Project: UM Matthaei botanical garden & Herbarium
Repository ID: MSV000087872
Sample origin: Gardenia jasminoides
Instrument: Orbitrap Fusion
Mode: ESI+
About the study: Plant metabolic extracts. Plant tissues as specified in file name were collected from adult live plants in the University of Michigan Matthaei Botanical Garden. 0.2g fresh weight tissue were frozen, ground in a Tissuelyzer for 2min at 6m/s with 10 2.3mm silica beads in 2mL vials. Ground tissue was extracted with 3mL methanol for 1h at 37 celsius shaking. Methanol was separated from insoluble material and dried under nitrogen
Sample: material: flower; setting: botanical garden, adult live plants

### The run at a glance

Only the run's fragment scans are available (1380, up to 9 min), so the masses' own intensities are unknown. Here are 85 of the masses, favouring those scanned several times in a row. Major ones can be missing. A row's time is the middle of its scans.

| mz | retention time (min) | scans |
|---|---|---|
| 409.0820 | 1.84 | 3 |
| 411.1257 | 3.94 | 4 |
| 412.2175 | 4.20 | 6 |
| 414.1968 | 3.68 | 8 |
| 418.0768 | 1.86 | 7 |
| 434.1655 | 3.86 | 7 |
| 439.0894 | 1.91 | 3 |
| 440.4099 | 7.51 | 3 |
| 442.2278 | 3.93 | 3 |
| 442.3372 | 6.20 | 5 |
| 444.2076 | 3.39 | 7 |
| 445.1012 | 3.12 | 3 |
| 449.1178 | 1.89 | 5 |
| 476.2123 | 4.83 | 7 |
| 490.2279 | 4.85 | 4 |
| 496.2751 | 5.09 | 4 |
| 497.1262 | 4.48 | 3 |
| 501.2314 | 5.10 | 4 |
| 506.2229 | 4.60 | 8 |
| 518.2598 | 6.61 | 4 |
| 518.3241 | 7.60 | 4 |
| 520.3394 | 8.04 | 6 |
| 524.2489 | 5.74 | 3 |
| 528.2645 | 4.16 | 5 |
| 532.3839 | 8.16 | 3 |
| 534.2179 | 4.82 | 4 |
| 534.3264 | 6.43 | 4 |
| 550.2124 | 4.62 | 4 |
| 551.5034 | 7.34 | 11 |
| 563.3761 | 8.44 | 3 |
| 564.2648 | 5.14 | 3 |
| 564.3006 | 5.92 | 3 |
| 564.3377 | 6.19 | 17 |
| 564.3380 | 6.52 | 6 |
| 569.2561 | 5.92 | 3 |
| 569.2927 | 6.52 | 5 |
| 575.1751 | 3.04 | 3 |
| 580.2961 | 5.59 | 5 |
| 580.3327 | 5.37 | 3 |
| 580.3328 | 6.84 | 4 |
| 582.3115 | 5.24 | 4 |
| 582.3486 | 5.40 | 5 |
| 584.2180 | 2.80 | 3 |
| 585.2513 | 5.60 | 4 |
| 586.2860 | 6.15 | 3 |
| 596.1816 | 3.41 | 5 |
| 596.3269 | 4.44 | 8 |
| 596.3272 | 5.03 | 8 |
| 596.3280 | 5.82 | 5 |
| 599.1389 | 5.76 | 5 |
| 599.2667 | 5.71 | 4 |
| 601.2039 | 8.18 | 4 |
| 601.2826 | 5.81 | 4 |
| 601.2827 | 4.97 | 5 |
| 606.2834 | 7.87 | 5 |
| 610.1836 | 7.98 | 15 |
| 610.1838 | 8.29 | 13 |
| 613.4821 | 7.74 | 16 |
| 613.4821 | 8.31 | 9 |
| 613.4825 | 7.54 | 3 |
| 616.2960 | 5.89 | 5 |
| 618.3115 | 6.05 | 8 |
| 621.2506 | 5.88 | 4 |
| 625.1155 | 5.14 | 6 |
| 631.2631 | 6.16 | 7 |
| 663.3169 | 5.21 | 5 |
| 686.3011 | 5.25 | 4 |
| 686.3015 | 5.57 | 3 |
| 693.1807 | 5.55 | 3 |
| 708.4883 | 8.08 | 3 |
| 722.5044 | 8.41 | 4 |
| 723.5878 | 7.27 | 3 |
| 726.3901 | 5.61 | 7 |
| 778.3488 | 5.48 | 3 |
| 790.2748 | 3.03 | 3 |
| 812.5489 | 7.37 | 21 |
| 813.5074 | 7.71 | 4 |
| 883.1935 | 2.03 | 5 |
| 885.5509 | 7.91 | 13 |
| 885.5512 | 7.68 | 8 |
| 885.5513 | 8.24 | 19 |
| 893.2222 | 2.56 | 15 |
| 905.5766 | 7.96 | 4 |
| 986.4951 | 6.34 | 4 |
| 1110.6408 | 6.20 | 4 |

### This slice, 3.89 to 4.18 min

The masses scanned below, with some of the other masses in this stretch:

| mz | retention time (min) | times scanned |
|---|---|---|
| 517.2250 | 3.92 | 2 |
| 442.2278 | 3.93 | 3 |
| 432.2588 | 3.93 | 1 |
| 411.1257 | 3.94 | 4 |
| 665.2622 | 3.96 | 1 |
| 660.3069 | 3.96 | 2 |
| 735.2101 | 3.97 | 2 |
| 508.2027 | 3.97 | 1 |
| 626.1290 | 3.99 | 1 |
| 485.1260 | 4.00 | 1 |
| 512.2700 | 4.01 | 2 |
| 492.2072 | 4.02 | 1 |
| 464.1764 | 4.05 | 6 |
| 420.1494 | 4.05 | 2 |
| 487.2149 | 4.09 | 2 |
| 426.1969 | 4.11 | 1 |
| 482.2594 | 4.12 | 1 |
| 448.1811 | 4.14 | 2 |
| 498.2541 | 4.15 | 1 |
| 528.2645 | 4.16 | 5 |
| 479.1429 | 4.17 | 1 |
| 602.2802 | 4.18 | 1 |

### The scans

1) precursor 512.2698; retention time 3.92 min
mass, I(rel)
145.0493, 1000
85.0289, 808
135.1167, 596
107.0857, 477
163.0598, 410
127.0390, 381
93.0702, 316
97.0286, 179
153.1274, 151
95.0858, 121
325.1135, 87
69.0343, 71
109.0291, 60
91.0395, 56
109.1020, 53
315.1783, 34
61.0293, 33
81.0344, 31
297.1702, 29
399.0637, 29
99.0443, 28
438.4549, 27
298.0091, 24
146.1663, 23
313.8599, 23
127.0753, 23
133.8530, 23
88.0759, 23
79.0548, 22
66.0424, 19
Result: Ion C22H42NO12+, likely [M+NH4]+ of C22H38O12; structure open.
Peak assignments:
325.1135 C12H21O10+
163.0598 C6H11O5+
153.1274 C10H17O+
145.0493 C6H9O4+
135.1167 C10H15+
127.0390 C6H7O3+
109.1020 C8H13+
109.0291 C6H5O2+
107.0857 C8H11+
97.0286 C5H5O2+
95.0858 C7H11+
93.0702 C7H9+
91.0395 C3H7O3+
85.0289 C4H5O2+
69.0343 C4H5O+

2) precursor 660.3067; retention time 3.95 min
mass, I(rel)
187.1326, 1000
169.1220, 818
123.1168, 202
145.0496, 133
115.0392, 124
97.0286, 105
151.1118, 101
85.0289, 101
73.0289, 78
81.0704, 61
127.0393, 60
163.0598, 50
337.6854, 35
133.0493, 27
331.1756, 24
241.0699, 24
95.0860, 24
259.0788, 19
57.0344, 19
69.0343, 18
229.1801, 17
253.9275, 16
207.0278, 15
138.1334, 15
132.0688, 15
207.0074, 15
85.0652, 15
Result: Ion C27H50NO17+, likely [M+NH4]+ of C27H46O17; structure open.
Peak assignments:
187.1326 C10H19O3+
169.1220 C10H17O2+
163.0598 C6H11O5+
151.1118 C10H15O+
145.0496 C6H9O4+
127.0393 C6H7O3+
123.1168 C9H15+
115.0392 C5H7O3+
97.0286 C5H5O2+
85.0289 C4H5O2+
81.0704 C6H9+
73.0289 C3H5O2+

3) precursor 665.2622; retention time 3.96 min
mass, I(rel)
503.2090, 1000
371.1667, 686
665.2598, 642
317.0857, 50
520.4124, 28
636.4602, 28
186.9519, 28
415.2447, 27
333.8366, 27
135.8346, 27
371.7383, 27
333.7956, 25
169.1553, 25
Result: Appears at about the same time as scan 2, and together they fit one molecule, C27H46O17, as [M+NH4]+ there and [M+Na]+ here. That would make the ion C27H46NaO17+.
Peak assignments:
665.2598 C27H46NaO17+ (precursor)
503.2090 C21H36NaO12+
371.1667 C16H28NaO8+
317.0857 C13H17O9+

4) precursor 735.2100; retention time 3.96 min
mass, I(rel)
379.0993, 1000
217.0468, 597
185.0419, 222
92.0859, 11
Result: The ion is C32H40NaO18+.
Peak assignments:
379.0993 C16H20NaO9+
217.0468 C10H10NaO4+
185.0419 C6H10NaO5+

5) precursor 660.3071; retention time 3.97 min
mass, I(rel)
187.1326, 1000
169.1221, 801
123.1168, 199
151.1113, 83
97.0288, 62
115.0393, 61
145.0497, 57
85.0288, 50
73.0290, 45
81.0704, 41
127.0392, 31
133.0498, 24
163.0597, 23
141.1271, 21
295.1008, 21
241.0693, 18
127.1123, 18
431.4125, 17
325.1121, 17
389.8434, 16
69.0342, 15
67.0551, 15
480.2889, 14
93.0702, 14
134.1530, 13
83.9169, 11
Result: Ion C27H50NO17+, likely [M+NH4]+ of C27H46O17; structure open.
Peak assignments:
187.1326 C10H19O3+
169.1221 C10H17O2+
151.1113 C10H15O+
145.0497 C6H9O4+
123.1168 C9H15+
115.0393 C5H7O3+
97.0288 C5H5O2+
85.0288 C4H5O2+
81.0704 C6H9+
73.0290 C3H5O2+

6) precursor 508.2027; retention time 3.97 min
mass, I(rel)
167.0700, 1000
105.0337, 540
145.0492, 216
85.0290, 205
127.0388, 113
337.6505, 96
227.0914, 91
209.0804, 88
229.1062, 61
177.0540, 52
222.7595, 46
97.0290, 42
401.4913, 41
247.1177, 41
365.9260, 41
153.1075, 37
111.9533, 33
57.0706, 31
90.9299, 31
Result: Ion C21H34NO13+, likely [M+NH4]+ of C21H30O13; structure open.
Ranked candidates for C21H30O13 [M+NH4]+:
Tectoruside, COc1cc(C(C)=O)ccc1OC1OC(COC2OC(CO)C(O)C(O)C2O)C(O)C(O)C1O, p=0.06
COc1cc(C(C)=O)ccc1OC1OC(CO)C(O)C(O)C1OC1OC(CO)C(O)C(O)C1O, p=0.04
something else, p=0.90
Peak assignments:
247.1177 C11H19O6+
229.1062 C11H17O5+
227.0914 C11H15O5+
209.0804 C11H13O4+
177.0540 C10H9O3+
167.0700 C9H11O3+
145.0492 C6H9O4+
127.0388 C6H7O3+
105.0337 C7H5O+
97.0290 C5H5O2+
85.0290 C4H5O2+

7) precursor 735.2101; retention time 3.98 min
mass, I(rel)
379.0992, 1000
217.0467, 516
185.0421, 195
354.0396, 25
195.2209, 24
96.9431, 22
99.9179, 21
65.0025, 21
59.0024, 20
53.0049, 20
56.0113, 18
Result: The ion is C32H40NaO18+.
Peak assignments:
379.0992 C16H20NaO9+
217.0467 C10H10NaO4+
185.0421 C6H10NaO5+

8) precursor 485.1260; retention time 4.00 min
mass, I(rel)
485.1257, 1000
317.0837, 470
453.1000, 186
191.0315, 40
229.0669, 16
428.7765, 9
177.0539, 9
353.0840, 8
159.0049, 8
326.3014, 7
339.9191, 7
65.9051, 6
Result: Ion C19H26NaO13+, likely [M+Na]+ of C19H26O13; structure open.
Peak assignments:
485.1257 C19H26NaO13+ (precursor)
453.1000 C18H22NaO12+ (loss of CH4O)
317.0837 C11H18NaO9+
191.0315 C8H8NaO4+

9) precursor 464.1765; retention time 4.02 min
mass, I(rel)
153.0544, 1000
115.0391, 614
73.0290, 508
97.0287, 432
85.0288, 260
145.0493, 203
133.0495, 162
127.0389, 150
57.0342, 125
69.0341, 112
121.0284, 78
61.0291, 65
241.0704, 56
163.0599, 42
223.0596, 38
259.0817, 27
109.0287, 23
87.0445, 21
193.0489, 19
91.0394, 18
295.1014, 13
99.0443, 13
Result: Level 2: Gaultherin | C19H26O12 | [M+NH4]+ | OC1COC(OCC2OC(Oc3ccccc3C(=O)OC)C(O)C(O)C2O)C(O)C1O No standard was run, so an isomer is possible.
Peak assignments:
295.1014 C11H19O9+
259.0817 C11H15O7+
241.0704 C11H13O6+
223.0596 C11H11O5+
193.0489 C10H9O4+
163.0599 C6H11O5+
153.0544 C8H9O3+
145.0493 C6H9O4+
133.0495 C5H9O4+
127.0389 C6H7O3+
121.0284 C7H5O2+
115.0391 C5H7O3+
109.0287 C6H5O2+
99.0443 C5H7O2+
97.0287 C5H5O2+
91.0394 C3H7O3+
87.0445 C4H7O2+
85.0288 C4H5O2+
73.0290 C3H5O2+
69.0341 C4H5O+
61.0291 C2H5O2+
57.0342 C3H5O+

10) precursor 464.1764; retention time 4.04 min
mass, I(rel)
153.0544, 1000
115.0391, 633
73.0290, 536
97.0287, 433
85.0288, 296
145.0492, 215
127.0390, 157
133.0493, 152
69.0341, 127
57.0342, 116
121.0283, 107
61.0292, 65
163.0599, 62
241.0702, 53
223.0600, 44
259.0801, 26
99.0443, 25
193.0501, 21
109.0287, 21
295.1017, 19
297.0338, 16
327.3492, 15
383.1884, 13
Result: [M+NH4]+, C19H26O12, COC(=O)c1ccccc1OC1OC(COC2OCC(O)C(O)C2O)C(O)C(O)C1O, Gaultherin [level 2] Isomers are not excluded.
Peak assignments:
295.1017 C11H19O9+
241.0702 C11H13O6+
223.0600 C11H11O5+
193.0501 C10H9O4+
163.0599 C6H11O5+
153.0544 C8H9O3+
145.0492 C6H9O4+
133.0493 C5H9O4+
127.0390 C6H7O3+
121.0283 C7H5O2+
115.0391 C5H7O3+
109.0287 C6H5O2+
99.0443 C5H7O2+
97.0287 C5H5O2+
85.0288 C4H5O2+
73.0290 C3H5O2+
69.0341 C4H5O+
61.0292 C2H5O2+
57.0342 C3H5O+

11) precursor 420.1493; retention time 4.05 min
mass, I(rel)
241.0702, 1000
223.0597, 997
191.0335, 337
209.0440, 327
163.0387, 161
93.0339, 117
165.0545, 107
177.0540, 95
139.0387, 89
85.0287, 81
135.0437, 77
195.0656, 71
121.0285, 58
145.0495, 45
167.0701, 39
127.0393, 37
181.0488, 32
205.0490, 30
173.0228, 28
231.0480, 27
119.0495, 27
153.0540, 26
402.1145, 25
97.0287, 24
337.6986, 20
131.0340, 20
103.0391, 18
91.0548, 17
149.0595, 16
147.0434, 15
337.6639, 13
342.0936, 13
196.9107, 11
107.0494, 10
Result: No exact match. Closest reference: a known compound, COC(=O)C1=COC(OC2OC(CO)C(O)C(O)C2O)C2C(C)CC(=O)C12O ([M+NH4]+ 422.1657), shifted by -2.0157 (-H2). (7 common, 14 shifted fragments) Ion C17H26NO11+, neutral C17H22O11. The link is tentative.
Peak assignments:
241.0702 C11H13O6+
223.0597 C11H11O5+
209.0440 C10H9O5+
205.0490 C11H9O4+
195.0656 C10H11O4+
191.0335 C10H7O4+
177.0540 C10H9O3+
165.0545 C9H9O3+
163.0387 C9H7O3+
149.0595 C9H9O2+
147.0434 C9H7O2+
145.0495 C6H9O4+
135.0437 C8H7O2+
127.0393 C6H7O3+
121.0285 C7H5O2+
119.0495 C8H7O+
107.0494 C7H7O+
97.0287 C5H5O2+
93.0339 C6H5O+
91.0548 C7H7+
85.0287 C4H5O2+

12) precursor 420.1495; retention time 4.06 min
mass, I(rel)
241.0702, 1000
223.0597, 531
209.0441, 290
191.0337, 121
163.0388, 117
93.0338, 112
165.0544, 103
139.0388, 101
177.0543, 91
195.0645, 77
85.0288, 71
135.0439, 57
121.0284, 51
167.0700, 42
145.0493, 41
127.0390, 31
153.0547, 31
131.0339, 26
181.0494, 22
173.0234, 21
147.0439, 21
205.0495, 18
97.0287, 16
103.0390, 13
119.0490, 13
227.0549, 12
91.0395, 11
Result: Tentatively 10-methylixoside, COC(=O)C1=CCC2C(C(=O)O)=COC(OC3OC(CO)C(O)C(O)C3O)C12 or a related isomer (C17H22O11, [M+NH4]+).
Peak assignments:
241.0702 C11H13O6+
223.0597 C11H11O5+
209.0441 C10H9O5+
195.0645 C10H11O4+
191.0337 C10H7O4+
177.0543 C10H9O3+
167.0700 C9H11O3+
165.0544 C9H9O3+
163.0388 C9H7O3+
145.0493 C6H9O4+
139.0388 C7H7O3+
135.0439 C8H7O2+
121.0284 C7H5O2+
93.0338 C6H5O+
85.0288 C4H5O2+

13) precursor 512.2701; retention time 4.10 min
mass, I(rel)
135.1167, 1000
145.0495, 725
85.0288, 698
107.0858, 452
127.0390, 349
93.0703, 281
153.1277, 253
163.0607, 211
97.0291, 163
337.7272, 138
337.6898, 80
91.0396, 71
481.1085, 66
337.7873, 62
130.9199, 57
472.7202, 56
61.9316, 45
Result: Ion C22H42NO12+, likely [M+NH4]+ of C22H38O12; structure open.
Peak assignments:
163.0607 C6H11O5+
153.1277 C10H17O+
145.0495 C6H9O4+
135.1167 C10H15+
127.0390 C6H7O3+
107.0858 C8H11+
97.0291 C5H5O2+
93.0703 C7H9+
91.0396 C3H7O3+
85.0288 C4H5O2+

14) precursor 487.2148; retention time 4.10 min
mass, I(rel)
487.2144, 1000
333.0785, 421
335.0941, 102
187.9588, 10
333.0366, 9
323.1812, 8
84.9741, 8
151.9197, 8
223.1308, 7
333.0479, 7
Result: Tentatively C=CC(C)(CCC=C(C)CO)OC1OC(COC2OCC(O)C(O)C2O)C(O)C(O)C1O or a related isomer (C21H36O11, [M+Na]+).
Ranked candidates for C21H36O11 [M+Na]+:
C=CC(C)(CCC=C(C)CO)OC1OC(COC2OCC(O)C(O)C2O)C(O)C(O)C1O, p=0.17
something else, p=0.83
Peak assignments:
487.2144 C21H36NaO11+ (precursor)
335.0941 C11H20NaO10+
333.0785 C11H18NaO10+

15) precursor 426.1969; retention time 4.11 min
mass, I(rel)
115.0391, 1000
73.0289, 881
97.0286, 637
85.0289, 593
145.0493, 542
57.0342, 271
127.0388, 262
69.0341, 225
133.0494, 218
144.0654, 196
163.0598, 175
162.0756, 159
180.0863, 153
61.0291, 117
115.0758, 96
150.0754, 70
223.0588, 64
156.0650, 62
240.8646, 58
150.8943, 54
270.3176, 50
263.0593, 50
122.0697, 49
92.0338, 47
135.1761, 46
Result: Ion C17H32NO11+, likely [M+NH4]+ of C17H28O11; structure open.
Peak assignments:
180.0863 C6H14NO5+
163.0598 C6H11O5+
162.0756 C6H12NO4+
156.0650 C7H10NO3+
150.0754 C5H12NO4+
145.0493 C6H9O4+
133.0494 C5H9O4+
127.0388 C6H7O3+
115.0758 C6H11O2+
115.0391 C5H7O3+
97.0286 C5H5O2+
85.0289 C4H5O2+
73.0289 C3H5O2+
69.0341 C4H5O+
61.0291 C2H5O2+
57.0342 C3H5O+

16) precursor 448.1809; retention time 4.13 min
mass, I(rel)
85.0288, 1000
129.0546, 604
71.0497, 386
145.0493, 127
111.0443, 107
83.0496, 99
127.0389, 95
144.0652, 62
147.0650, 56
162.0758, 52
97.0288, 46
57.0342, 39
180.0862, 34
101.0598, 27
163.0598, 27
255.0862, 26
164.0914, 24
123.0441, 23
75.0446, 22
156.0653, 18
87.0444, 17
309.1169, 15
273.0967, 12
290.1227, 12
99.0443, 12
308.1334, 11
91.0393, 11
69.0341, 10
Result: Ion C19H30NO11+, likely [M+NH4]+ of C19H26O11; structure open.
Ranked candidates for C19H26O11 [M+NH4]+:
CC1OC(OCC2OC(OC(=O)c3ccccc3)C(O)C(O)C2O)C(O)C(O)C1O (in silico), p=0.11
something else, p=0.89
Peak assignments:
162.0758 C6H12NO4+
147.0650 C6H11O4+
145.0493 C6H9O4+
129.0546 C6H9O3+
127.0389 C6H7O3+
111.0443 C6H7O2+
97.0288 C5H5O2+
85.0288 C4H5O2+
83.0496 C5H7O+
71.0497 C4H7O+

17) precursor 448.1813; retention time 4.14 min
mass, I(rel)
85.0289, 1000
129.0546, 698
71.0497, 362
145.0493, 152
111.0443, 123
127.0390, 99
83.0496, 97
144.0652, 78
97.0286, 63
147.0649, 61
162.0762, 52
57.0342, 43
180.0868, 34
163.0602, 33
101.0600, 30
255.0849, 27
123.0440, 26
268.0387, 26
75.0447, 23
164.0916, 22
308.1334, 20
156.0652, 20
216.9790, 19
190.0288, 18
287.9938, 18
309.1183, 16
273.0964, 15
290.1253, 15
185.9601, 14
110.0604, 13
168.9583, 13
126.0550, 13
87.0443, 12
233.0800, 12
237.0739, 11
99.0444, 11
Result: Ion C19H30NO11+, likely [M+NH4]+ of C19H26O11; structure open.
Ranked candidates for C19H26O11 [M+NH4]+:
CC1OC(OCC2OC(OC(=O)c3ccccc3)C(O)C(O)C2O)C(O)C(O)C1O (in silico), p=0.11
something else, p=0.89
Peak assignments:
162.0762 C6H12NO4+
147.0649 C6H11O4+
145.0493 C6H9O4+
129.0546 C6H9O3+
127.0390 C6H7O3+
111.0443 C6H7O2+
97.0286 C5H5O2+
85.0289 C4H5O2+
83.0496 C5H7O+
71.0497 C4H7O+
57.0342 C3H5O+

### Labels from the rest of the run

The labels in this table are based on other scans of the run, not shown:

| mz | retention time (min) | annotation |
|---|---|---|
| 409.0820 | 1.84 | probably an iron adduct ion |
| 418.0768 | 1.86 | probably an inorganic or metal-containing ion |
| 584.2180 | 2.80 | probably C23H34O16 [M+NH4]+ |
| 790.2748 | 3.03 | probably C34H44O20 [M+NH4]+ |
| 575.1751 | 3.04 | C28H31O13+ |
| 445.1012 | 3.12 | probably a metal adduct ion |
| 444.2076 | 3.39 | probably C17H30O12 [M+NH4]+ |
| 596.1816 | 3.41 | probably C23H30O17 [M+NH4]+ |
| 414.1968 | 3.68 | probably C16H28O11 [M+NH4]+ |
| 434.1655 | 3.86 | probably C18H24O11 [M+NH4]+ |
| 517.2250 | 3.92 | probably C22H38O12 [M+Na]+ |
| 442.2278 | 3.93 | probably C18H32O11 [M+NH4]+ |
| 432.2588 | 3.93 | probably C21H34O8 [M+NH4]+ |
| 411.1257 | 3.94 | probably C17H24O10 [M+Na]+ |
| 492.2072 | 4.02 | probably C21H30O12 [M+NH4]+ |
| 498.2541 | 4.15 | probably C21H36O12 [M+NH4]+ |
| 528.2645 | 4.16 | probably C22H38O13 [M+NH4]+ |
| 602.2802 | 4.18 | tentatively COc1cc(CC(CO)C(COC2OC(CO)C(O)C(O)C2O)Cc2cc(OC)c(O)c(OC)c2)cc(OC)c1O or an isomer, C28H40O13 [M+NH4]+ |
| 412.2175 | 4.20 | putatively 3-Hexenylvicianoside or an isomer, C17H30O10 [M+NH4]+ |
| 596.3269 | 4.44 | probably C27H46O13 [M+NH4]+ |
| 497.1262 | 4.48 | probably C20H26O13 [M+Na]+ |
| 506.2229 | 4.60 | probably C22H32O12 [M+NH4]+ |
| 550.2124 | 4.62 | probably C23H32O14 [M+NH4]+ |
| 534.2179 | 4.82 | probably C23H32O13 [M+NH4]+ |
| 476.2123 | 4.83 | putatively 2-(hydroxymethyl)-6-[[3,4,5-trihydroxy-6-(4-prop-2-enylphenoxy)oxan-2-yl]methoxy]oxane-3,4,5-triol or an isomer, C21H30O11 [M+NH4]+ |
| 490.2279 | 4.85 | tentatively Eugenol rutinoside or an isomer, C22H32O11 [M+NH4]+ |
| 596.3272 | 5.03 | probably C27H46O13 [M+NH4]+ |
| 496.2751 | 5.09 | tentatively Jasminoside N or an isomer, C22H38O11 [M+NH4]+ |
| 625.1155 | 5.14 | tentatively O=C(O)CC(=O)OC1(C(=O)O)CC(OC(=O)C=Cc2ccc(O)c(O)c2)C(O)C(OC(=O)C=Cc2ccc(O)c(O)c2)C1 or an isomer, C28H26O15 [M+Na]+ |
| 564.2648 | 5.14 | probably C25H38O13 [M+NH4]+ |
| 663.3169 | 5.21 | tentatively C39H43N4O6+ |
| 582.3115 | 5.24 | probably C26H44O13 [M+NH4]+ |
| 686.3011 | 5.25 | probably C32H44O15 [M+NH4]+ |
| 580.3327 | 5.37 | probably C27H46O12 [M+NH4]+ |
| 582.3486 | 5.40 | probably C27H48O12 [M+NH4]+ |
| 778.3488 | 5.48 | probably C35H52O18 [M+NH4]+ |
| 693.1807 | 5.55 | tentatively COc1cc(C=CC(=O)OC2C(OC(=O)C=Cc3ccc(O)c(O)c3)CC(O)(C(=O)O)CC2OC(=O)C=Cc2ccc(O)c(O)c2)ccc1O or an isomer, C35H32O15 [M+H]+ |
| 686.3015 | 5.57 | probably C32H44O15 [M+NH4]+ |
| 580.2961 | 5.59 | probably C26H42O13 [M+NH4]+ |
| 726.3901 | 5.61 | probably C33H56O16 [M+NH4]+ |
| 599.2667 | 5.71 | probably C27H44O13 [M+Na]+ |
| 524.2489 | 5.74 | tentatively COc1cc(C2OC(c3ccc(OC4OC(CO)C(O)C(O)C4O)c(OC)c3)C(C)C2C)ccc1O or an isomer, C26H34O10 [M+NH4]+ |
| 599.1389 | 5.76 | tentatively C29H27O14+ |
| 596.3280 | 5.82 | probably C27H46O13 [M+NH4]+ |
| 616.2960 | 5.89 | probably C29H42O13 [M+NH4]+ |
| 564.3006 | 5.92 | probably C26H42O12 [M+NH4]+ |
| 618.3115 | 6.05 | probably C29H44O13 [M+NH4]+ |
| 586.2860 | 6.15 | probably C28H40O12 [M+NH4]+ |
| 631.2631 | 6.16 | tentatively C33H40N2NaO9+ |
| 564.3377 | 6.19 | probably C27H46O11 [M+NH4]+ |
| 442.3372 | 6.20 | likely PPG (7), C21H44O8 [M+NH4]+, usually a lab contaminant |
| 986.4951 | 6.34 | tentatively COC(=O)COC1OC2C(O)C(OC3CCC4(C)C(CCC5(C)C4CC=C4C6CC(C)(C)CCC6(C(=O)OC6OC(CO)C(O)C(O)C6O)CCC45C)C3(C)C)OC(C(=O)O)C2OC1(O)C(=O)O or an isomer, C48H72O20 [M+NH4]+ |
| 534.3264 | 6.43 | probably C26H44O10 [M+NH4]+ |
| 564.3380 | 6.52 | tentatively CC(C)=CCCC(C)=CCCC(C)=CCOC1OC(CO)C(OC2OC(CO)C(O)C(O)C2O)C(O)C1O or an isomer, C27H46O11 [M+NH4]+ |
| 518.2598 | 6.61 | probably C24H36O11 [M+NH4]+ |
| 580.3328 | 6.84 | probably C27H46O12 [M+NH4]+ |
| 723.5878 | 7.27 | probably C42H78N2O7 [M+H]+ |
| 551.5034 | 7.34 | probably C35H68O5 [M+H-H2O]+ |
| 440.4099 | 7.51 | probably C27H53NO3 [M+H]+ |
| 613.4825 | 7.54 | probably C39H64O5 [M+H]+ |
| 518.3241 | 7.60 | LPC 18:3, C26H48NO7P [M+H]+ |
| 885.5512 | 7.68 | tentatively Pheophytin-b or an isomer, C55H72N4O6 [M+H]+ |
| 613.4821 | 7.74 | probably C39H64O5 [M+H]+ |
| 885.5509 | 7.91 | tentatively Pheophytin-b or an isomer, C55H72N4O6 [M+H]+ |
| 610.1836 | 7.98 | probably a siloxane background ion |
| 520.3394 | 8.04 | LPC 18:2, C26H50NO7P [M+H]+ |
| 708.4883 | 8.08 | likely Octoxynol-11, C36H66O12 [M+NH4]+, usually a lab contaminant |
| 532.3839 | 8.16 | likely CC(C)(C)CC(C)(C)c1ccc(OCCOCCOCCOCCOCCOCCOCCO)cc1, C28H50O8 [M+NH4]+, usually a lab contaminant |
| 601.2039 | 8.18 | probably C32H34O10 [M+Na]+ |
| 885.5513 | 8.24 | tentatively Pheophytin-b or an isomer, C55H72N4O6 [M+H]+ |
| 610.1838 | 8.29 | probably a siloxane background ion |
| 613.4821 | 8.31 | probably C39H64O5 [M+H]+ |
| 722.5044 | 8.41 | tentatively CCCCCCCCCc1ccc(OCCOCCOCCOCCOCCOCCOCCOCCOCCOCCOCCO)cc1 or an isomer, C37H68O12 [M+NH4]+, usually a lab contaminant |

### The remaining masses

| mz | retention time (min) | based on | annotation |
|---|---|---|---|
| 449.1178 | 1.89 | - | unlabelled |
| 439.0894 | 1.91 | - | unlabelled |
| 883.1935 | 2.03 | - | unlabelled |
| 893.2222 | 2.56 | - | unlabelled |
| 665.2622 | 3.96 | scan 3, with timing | probably [M+Na]+ of the molecule that gives 660.3069 (C27H46O17) |
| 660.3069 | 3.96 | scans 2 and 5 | probably C27H46O17 [M+NH4]+ |
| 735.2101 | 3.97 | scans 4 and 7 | C32H40NaO18+ |
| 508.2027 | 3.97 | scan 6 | probably C21H30O13 [M+NH4]+ |
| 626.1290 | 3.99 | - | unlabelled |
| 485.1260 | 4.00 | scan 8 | probably C19H26O13 [M+Na]+ |
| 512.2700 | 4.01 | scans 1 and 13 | probably C22H38O12 [M+NH4]+ |
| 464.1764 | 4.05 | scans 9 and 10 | putatively Gaultherin or an isomer, C19H26O12 [M+NH4]+ |
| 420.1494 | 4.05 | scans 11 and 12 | tentatively 10-methylixoside or an isomer, C17H22O11 [M+NH4]+ |
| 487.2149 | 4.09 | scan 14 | tentatively C=CC(C)(CCC=C(C)CO)OC1OC(COC2OCC(O)C(O)C2O)C(O)C(O)C1O or an isomer, C21H36O11 [M+Na]+ |
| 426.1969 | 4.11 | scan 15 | probably C17H28O11 [M+NH4]+ |
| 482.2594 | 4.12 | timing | probably [M+NH4]+ of the molecule that gives 487.2149 (C21H36O11) |
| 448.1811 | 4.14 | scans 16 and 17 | probably C19H26O11 [M+NH4]+ |
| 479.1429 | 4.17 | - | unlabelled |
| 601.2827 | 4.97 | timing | probably [M+Na]+ of the molecule that gives 596.3272 (C27H46O13) |
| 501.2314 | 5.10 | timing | probably [M+Na]+ of the molecule that gives 496.2751 (tentatively Jasminoside N or an isomer) |
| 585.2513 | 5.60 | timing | probably [M+Na]+ of the molecule that gives 580.2961 (C26H42O13) |
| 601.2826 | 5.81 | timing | probably [M+Na]+ of the molecule that gives 596.3280 (C27H46O13) |
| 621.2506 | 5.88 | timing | probably [M+Na]+ of the molecule that gives 616.2960 (C29H42O13) |
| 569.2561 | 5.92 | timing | probably [M+Na]+ of the molecule that gives 564.3006 (C26H42O12) |
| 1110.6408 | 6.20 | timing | probably [2M+NH4]+ of the molecule that gives 564.3377 (C27H46O11) |
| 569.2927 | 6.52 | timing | probably [M+Na]+ of the molecule that gives 564.3380 (C27H46O11) |
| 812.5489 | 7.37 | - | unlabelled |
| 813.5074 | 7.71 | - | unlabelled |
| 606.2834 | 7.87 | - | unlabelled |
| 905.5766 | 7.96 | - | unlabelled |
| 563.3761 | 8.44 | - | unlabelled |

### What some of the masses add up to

- At 3.96 min, 2 masses probably come from one molecule, C27H46O17: 660.3069 [M+NH4]+ and 665.2622 [M+Na]+.
- At 4.09 min, 2 masses probably come from one molecule, tentatively C=CC(C)(CCC=C(C)CO)OC1OC(COC2OCC(O)C(O)C2O)C(O)C(O)C1O or an isomer (C21H36O11): 487.2149 [M+Na]+ and 482.2594 [M+NH4]+.
- At 5.03 min, 2 masses probably come from one molecule, C27H46O13: 596.3272 [M+NH4]+ and 601.2827 [M+Na]+.
- At 5.09 min, 2 masses probably come from one molecule, tentatively Jasminoside N or an isomer (C22H38O11): 496.2751 [M+NH4]+ and 501.2314 [M+Na]+.
- At 5.59 min, 2 masses probably come from one molecule, C26H42O13: 580.2961 [M+NH4]+ and 585.2513 [M+Na]+.
- At 5.82 min, 2 masses probably come from one molecule, C27H46O13: 596.3280 [M+NH4]+ and 601.2826 [M+Na]+.
- At 5.89 min, 2 masses probably come from one molecule, C29H42O13: 616.2960 [M+NH4]+ and 621.2506 [M+Na]+.
- At 5.92 min, 2 masses probably come from one molecule, C26H42O12: 564.3006 [M+NH4]+ and 569.2561 [M+Na]+.
- At 6.19 min, 2 masses probably come from one molecule, C27H46O11: 564.3377 [M+NH4]+ and 1110.6408 [2M+NH4]+.
- At 6.52 min, 2 masses probably come from one molecule, tentatively CC(C)=CCCC(C)=CCCC(C)=CCOC1OC(CO)C(OC2OC(CO)C(O)C(O)C2O)C(O)C1O or an isomer (C27H46O11): 564.3380 [M+NH4]+ and 569.2927 [M+Na]+.